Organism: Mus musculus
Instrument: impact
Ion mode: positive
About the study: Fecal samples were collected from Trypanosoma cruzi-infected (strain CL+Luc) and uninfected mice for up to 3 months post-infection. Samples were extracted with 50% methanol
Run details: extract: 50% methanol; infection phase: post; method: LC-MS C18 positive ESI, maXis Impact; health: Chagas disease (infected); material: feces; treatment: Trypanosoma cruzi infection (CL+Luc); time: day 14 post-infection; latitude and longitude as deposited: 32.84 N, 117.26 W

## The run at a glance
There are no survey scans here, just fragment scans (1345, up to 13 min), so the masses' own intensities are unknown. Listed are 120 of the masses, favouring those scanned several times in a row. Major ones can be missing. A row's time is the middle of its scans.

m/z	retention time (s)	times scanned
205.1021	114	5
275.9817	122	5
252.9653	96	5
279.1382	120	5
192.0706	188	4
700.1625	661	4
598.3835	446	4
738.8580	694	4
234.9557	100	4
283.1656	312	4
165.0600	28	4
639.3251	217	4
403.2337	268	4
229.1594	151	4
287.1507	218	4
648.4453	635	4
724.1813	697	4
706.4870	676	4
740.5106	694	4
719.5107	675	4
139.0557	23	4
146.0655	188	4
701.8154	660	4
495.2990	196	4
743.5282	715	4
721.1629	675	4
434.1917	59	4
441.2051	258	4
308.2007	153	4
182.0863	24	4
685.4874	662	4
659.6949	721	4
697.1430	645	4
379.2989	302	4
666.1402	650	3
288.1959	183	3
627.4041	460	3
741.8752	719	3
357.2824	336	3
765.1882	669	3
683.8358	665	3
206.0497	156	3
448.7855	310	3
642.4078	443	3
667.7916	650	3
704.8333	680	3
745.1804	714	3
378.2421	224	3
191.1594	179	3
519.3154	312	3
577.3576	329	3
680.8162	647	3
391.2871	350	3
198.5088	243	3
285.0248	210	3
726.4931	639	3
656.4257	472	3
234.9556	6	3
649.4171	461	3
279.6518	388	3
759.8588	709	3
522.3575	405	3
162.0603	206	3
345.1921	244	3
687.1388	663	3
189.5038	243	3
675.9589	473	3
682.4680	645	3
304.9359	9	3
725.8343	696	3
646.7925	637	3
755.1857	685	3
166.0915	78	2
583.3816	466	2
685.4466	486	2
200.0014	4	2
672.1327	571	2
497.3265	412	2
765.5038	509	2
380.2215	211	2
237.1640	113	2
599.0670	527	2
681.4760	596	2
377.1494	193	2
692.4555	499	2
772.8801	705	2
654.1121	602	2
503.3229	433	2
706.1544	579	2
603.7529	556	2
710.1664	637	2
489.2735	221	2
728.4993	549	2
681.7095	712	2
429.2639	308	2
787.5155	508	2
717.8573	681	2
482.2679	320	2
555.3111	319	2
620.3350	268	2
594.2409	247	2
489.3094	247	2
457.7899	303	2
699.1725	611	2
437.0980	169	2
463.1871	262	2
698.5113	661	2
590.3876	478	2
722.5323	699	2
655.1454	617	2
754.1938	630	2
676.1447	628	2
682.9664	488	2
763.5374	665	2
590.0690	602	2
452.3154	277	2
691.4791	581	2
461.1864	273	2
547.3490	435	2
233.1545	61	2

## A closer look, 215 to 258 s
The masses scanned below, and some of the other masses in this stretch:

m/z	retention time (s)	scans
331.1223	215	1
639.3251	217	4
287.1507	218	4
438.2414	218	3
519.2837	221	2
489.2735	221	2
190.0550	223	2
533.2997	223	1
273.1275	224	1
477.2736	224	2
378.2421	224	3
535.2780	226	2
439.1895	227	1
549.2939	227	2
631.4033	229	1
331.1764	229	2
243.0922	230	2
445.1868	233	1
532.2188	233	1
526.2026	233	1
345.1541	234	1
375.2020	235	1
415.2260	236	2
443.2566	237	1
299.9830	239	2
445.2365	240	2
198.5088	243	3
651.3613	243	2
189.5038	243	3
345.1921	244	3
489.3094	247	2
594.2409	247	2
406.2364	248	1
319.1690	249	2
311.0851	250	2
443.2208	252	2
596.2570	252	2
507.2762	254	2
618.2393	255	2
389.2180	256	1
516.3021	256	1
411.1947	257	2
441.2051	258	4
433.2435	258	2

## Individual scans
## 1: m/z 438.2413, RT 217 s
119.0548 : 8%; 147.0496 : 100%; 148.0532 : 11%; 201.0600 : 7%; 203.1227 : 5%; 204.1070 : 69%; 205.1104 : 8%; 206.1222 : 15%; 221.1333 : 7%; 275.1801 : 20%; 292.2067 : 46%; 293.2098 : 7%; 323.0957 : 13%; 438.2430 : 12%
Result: Composition C25H32N3O4+; not identified further. A better scan would help confirm this. Much of the strong signal is not assigned to this ion.

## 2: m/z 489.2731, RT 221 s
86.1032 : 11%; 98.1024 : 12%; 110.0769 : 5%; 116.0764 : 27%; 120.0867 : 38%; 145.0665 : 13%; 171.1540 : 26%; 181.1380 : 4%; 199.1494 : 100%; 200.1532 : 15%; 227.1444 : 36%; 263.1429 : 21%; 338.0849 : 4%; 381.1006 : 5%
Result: Best ion formula, uncertain: C25H37N4O6+. Confidence 0.64.
Peaks:
  m/z 145.0665 C10H9O+
  m/z 199.1494 C15H19+
  m/z 227.1444 C16H19O+

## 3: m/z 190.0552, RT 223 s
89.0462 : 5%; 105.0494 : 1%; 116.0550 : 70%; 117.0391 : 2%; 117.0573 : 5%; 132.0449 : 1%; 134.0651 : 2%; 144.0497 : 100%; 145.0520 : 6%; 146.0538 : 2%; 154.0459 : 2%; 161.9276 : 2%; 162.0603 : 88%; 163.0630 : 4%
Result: C7H12NO3S+; most likely C7H11NO3S as [M+H]+. No structure assigned. Confidence 0.89.
Peaks:
  m/z 116.0550 C5H10NS+ (loss of C2H2O3)
  m/z 144.0497 C6H10NOS+ (loss of CH2O2)
  m/z 162.0603 C6H12NO2S+ (loss of CO)

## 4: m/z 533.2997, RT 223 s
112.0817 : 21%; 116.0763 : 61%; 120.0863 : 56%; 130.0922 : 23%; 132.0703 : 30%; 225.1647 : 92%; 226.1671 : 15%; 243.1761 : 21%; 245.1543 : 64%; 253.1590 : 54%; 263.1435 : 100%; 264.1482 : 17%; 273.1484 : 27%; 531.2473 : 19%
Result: Best ion formula, uncertain: C27H41N4O7+. Confidence 0.58.
Peaks:
  m/z 225.1647 C17H21+
  m/z 243.1761 C17H23O+
  m/z 245.1543 C16H21O2+
  m/z 253.1590 C18H21O+
  m/z 263.1435 C19H19O+

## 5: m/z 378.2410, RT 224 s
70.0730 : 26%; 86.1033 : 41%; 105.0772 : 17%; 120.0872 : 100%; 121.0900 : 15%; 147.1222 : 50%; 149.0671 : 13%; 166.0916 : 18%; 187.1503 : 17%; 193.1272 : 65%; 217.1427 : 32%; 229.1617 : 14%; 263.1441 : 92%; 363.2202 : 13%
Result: Best ion formula, uncertain: C20H32N3O4+.

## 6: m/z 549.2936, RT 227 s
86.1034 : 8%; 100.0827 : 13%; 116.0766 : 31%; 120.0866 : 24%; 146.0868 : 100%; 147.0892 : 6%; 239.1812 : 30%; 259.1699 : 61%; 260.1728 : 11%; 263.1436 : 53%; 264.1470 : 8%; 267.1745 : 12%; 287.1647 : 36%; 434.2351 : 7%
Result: Best ion formula, uncertain: C27H41N4O8+. Confidence 0.63.
Peaks:
  m/z 239.1812 C18H23+
  m/z 259.1699 C17H23O2+
  m/z 263.1436 C19H19O+
  m/z 287.1647 C18H23O3+

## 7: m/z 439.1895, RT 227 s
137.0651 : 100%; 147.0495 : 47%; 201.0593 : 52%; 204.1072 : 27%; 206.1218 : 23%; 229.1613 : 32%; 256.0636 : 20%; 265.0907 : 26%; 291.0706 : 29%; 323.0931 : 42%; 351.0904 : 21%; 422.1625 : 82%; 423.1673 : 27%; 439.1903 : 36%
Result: Mass differences fit NH3 to 422.1625. Ranked ion formulas (unconfirmed): C19H32N2NaO6S+, score 0.14; C16H31N4O8S+, score 0.09.

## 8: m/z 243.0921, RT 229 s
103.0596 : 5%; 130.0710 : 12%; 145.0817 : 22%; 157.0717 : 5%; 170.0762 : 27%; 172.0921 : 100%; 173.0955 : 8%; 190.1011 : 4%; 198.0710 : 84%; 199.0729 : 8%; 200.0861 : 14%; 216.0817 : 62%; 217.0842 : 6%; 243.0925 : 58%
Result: Best ion formula, uncertain: C17H11N2+. May be an in-source fragment. Much of the strong signal is not assigned to this ion.

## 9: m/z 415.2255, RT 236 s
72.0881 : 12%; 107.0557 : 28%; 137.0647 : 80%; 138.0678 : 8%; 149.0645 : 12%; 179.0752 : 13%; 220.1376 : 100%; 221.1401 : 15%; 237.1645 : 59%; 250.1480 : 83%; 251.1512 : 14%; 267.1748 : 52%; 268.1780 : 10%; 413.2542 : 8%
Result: C23H31N2O5+; most likely C23H30N2O5 as [M+H]+. No structure assigned.

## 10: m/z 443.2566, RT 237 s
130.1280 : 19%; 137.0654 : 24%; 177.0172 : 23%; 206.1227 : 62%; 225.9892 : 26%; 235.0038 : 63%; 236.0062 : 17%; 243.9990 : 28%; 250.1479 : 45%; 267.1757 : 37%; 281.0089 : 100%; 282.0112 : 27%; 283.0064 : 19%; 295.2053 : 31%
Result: Best ion formula, uncertain: C25H35N2O5+. A better scan would help confirm this. Much of the strong signal is not assigned to this ion.

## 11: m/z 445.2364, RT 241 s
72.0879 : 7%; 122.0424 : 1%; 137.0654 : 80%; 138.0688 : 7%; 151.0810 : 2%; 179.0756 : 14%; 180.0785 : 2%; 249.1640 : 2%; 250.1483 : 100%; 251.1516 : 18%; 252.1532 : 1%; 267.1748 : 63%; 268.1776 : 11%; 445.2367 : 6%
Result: Tentatively JBIR-94, COc1cc(CCC(=O)NCCCCNC(=O)CCc2ccc(O)c(OC)c2)ccc1O (C24H32N2O6, [M+H]+). Confidence 0.67.
Peaks:
  m/z 267.1748 C19H23O+
  m/z 445.2367 C24H33N2O6+ (precursor)
Ranked candidates for C24H32N2O6 [M+H]+:
  JBIR-94, COc1cc(CCC(=O)NCCCCNC(=O)CCc2ccc(O)c(OC)c2)ccc1O: 0.67
  something else: 0.33

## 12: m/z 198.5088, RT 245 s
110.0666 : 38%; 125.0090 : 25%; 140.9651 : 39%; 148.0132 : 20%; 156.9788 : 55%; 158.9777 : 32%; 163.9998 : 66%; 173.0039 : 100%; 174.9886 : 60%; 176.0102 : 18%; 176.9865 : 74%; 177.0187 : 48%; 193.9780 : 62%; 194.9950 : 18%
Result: Reads as inorganic or metal-containing ion. A better scan would help confirm this. Confidence 0.57.

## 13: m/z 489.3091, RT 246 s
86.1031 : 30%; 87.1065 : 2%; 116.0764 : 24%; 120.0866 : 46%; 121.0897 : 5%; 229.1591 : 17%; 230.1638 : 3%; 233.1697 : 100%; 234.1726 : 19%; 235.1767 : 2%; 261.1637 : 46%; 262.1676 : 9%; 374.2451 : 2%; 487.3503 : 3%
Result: Composition C26H41N4O5+; not identified further. Much of the strong signal is not assigned to this ion.

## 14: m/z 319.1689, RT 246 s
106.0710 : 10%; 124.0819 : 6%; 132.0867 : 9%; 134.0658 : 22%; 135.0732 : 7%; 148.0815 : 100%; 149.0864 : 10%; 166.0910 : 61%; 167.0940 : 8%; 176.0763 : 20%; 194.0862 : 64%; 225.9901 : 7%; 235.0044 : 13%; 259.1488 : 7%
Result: Best ion formula, uncertain: C17H23N2O4+. A better scan would help confirm this. Much of the strong signal is not assigned to this ion.

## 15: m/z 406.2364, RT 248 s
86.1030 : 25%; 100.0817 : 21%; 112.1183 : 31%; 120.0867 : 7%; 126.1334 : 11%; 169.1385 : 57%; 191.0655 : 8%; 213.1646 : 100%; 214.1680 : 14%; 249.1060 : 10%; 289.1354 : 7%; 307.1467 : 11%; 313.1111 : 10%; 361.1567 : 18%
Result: Best ion formula, uncertain: C21H32N3O5+. A better scan would help confirm this. Much of the strong signal is not assigned to this ion.

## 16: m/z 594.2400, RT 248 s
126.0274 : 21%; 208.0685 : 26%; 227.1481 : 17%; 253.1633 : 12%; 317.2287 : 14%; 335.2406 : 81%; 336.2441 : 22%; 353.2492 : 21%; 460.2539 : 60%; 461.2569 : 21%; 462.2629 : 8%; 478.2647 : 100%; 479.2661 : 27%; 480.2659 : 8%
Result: C26H44NO10S2+; most likely C26H43NO10S2 as [M+H]+. No structure assigned. Confidence 0.86.
Peaks:
  m/z 227.1481 C13H23OS+
  m/z 253.1633 C15H25OS+
  m/z 353.2492 C24H33O2+
Ranked candidates for C26H43NO10S2 [M+H]+:
  CC(CCC(=O)NCCS(=O)(=O)O)C1CCC2C3C(=O)CC4CC(OS(=O)(=O)O)CCC4(C)C3CC(O)C12C (in silico): 0.04
  CC(CCC(=O)NCCS(=O)(=O)O)C1CCC2C3C(OS(=O)(=O)O)CC4CC(=O)CCC4(C)C3CC(O)C12C (in silico): 0.03
  CC(CCC(=O)NCCS(=O)(=O)O)C1CCC2C3C(O)CC4CC(=O)CCC4(C)C3CC(OS(=O)(=O)O)C12C (in silico): 0.03
  something else: 0.90

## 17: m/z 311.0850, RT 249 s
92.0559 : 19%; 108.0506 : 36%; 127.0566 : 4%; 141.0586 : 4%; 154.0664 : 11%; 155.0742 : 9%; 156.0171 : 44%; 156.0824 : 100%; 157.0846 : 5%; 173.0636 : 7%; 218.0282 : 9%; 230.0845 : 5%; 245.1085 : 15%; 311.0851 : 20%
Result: Tentatively Sulfadimethoxine, COc1cc(NS(=O)(=O)c2ccc(N)cc2)nc(OC)n1 (C12H14N4O4S, [M+H]+). Confidence 0.63. Likely class: Benzene and substituted derivatives.
Peaks:
  m/z 156.0824 C11H10N+
  m/z 173.0636 C8H13O2S+
  m/z 218.0282 C11H8NO2S+ (loss of CH7N3O2)
  m/z 311.0851 C12H15N4O4S+ (precursor)
Ranked candidates for C12H14N4O4S [M+H]+:
  Sulfadimethoxine, COc1cc(NS(=O)(=O)c2ccc(N)cc2)nc(OC)n1: 0.63
  Sulfadoxine, COc1ncnc(NS(=O)(=O)c2ccc(N)cc2)c1OC: 0.16
  sulphamoprine, COc1cc(OC)nc(NS(=O)(=O)c2ccc(N)cc2)n1: 0.14
  something else: 0.07

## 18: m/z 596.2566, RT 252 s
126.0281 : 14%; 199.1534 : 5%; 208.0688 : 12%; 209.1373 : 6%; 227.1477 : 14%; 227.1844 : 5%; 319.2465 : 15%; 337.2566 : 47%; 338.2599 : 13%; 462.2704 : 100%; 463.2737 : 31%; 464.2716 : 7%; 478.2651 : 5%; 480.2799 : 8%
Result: [M+H]+ of C26H45NO10S2; a weak lead is 3-Sulfocholyltaurine, CC(CCC(=O)NCCS(=O)(=O)O)C1CCC2C3C(O)CC4CC(OS(=O)(=O)O)CCC4(C)C3CC(O)C12C or something close to it. Confidence 0.52. Likely class: Steroids and steroid derivatives.
Peaks:
  m/z 199.1534 C12H23S+
  m/z 209.1373 C13H21S+
  m/z 227.1477 C13H23OS+
  m/z 227.1844 C14H27S+
  m/z 464.2716 C22H42NO7S+
Ranked candidates for C26H45NO10S2 [M+H]+:
  3-Sulfocholyltaurine, CC(CCC(=O)NCCS(=O)(=O)O)C1CCC2C3C(O)CC4CC(OS(=O)(=O)O)CCC4(C)C3CC(O)C12C: 0.40
  CC(CCC(=O)NCCS(=O)(=O)O)C1CCC2C3C(OS(=O)(=O)O)CC4CC(O)CCC4(C)C3CC(O)C12C: 0.13
  CC(CCC(=O)NCCS(=O)(=O)O)C1CCC2C3C(OS(=O)(=O)O)C(O)C4CC(O)CCC4(C)C3CCC12C: 0.06
  something else: 0.41

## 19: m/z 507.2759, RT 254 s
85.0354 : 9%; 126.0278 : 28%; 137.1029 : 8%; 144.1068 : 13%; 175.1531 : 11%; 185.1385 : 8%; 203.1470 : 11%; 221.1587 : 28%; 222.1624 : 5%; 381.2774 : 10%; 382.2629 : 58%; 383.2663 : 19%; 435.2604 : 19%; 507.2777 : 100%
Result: Best ion formula, uncertain: C23H43N2O8S+. Confidence 0.51.
Peaks:
  m/z 185.1385 C11H21S+
  m/z 203.1470 C11H23OS+
  m/z 221.1587 C11H25O2S+
  m/z 507.2777 C23H43N2O8S+ (precursor)

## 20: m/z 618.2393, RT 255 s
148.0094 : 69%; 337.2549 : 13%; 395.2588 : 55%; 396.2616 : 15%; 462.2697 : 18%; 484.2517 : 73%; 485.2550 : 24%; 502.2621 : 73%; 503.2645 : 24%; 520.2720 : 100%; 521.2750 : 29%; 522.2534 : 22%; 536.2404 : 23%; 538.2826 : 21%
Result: Comes out with scan 18, and the two masses fit one molecule, C26H45NO10S2, as [M+H]+ there and [M+Na]+ here. [M+Na]+ of C26H45NO10S2; a weak lead is 3-Sulfocholyltaurine, CC(CCC(=O)NCCS(=O)(=O)O)C1CCC2C3C(O)CC4CC(OS(=O)(=O)O)CCC4(C)C3CC(O)C12C or something close to it. Confidence 0.51.
Peaks:
  m/z 520.2720 C26H43NNaO6S+ (loss of H2O4S)
  m/z 538.2826 C26H45NNaO7S+ (loss of SO3)
Ranked candidates for C26H45NO10S2 [M+Na]+:
  3-Sulfocholyltaurine, CC(CCC(=O)NCCS(=O)(=O)O)C1CCC2C3C(O)CC4CC(OS(=O)(=O)O)CCC4(C)C3CC(O)C12C: 0.13
  CC(CCC(=O)NCCS(=O)(=O)O)C1CCC2C3C(OS(=O)(=O)O)CC4CC(O)CCC4(C)C3CC(O)C12C: 0.09
  CC(CCC(=O)NCCS(=O)(=O)O)C1CCC2C3C(OS(=O)(=O)O)C(O)C4CC(O)CCC4(C)C3CCC12C: 0.07
  something else: 0.71

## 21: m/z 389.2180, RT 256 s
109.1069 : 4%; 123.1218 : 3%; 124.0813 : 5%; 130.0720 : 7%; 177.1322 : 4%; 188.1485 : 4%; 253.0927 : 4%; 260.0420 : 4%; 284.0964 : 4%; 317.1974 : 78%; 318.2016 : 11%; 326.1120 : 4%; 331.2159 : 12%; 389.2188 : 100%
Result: Best ion formula, uncertain: C17H34NaO8+. A better scan would help confirm this. Confidence 0.78.
Peaks:
  m/z 253.0927 C9H17O8+
  m/z 331.2159 C17H31O6+
  m/z 389.2188 C17H34NaO8+ (precursor)
Ranked candidates for C17H34O8 [M+Na]+:
  CCCCOCCOCCOCCOCCOCCOCCC(=O)O: 0.27
  something else: 0.73

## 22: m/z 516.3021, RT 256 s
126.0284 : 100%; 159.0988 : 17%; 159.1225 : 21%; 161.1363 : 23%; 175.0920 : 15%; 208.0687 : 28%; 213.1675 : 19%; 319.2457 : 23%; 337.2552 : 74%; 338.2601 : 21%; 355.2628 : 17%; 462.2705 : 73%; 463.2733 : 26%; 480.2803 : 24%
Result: Composition C26H46NO7S+; not identified further. Confidence 1.00. Likely class: Steroids and steroid derivatives.
Peaks:
  m/z 159.1225 C9H19S+
  m/z 161.1363 C9H21S+
  m/z 213.1675 C13H25S+
  m/z 355.2628 C24H35O2+
  m/z 462.2705 C26H40NO4S+ (loss of 3 H2O)
  m/z 480.2803 C26H42NO5S+ (loss of 2 H2O)

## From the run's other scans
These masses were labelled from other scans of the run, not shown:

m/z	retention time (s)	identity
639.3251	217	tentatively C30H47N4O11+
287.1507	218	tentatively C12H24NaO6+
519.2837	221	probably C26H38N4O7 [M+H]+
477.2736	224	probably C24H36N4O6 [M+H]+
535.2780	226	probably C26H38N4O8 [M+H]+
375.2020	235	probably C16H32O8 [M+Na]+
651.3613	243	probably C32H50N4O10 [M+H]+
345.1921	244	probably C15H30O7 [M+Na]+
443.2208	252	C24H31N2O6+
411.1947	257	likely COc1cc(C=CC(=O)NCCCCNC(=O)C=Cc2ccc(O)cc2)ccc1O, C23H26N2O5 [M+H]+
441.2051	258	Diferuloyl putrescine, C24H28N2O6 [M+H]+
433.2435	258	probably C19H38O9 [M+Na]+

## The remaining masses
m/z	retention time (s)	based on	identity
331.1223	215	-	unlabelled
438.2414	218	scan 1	probably C25H32N3O4+ (the spectrum may be mixed)
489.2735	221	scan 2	tentatively C25H37N4O6+
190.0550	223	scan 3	probably C7H11NO3S [M+H]+
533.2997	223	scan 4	tentatively C27H41N4O7+
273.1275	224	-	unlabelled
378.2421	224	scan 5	tentatively C20H32N3O4+
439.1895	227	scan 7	unlabelled
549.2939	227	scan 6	tentatively C27H41N4O8+
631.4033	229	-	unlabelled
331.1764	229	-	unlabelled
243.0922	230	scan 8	tentatively C17H11N2+ (the spectrum may be mixed)
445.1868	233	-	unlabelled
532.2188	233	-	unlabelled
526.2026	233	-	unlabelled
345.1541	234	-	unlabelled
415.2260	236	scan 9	probably C23H30N2O5 [M+H]+
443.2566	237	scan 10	tentatively C25H35N2O5+ (the spectrum may be mixed)
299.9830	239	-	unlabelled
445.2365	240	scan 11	tentatively JBIR-94, C24H32N2O6 [M+H]+
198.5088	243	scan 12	probably an inorganic or metal-containing ion
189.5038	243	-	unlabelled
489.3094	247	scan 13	probably C26H41N4O5+ (the spectrum may be mixed)
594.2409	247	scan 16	probably C26H43NO10S2 [M+H]+
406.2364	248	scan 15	tentatively C21H32N3O5+ (the spectrum may be mixed)
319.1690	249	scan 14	tentatively C17H23N2O4+ (the spectrum may be mixed)
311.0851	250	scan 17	tentatively Sulfadimethoxine, C12H14N4O4S [M+H]+, often an added standard
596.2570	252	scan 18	tentatively 3-Sulfocholyltaurine or an isomer, C26H45NO10S2 [M+H]+
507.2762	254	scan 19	tentatively C23H43N2O8S+
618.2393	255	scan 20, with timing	probably [M+Na]+ of the molecule that gives 596.2570 (tentatively 3-Sulfocholyltaurine or an isomer)
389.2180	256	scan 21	tentatively C17H34NaO8+
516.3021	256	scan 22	C26H46NO7S+

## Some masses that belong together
- At 252 s, 2 masses probably come from one molecule, tentatively 3-Sulfocholyltaurine or an isomer (C26H45NO10S2): 596.2570 [M+H]+ and 618.2393 [M+Na]+.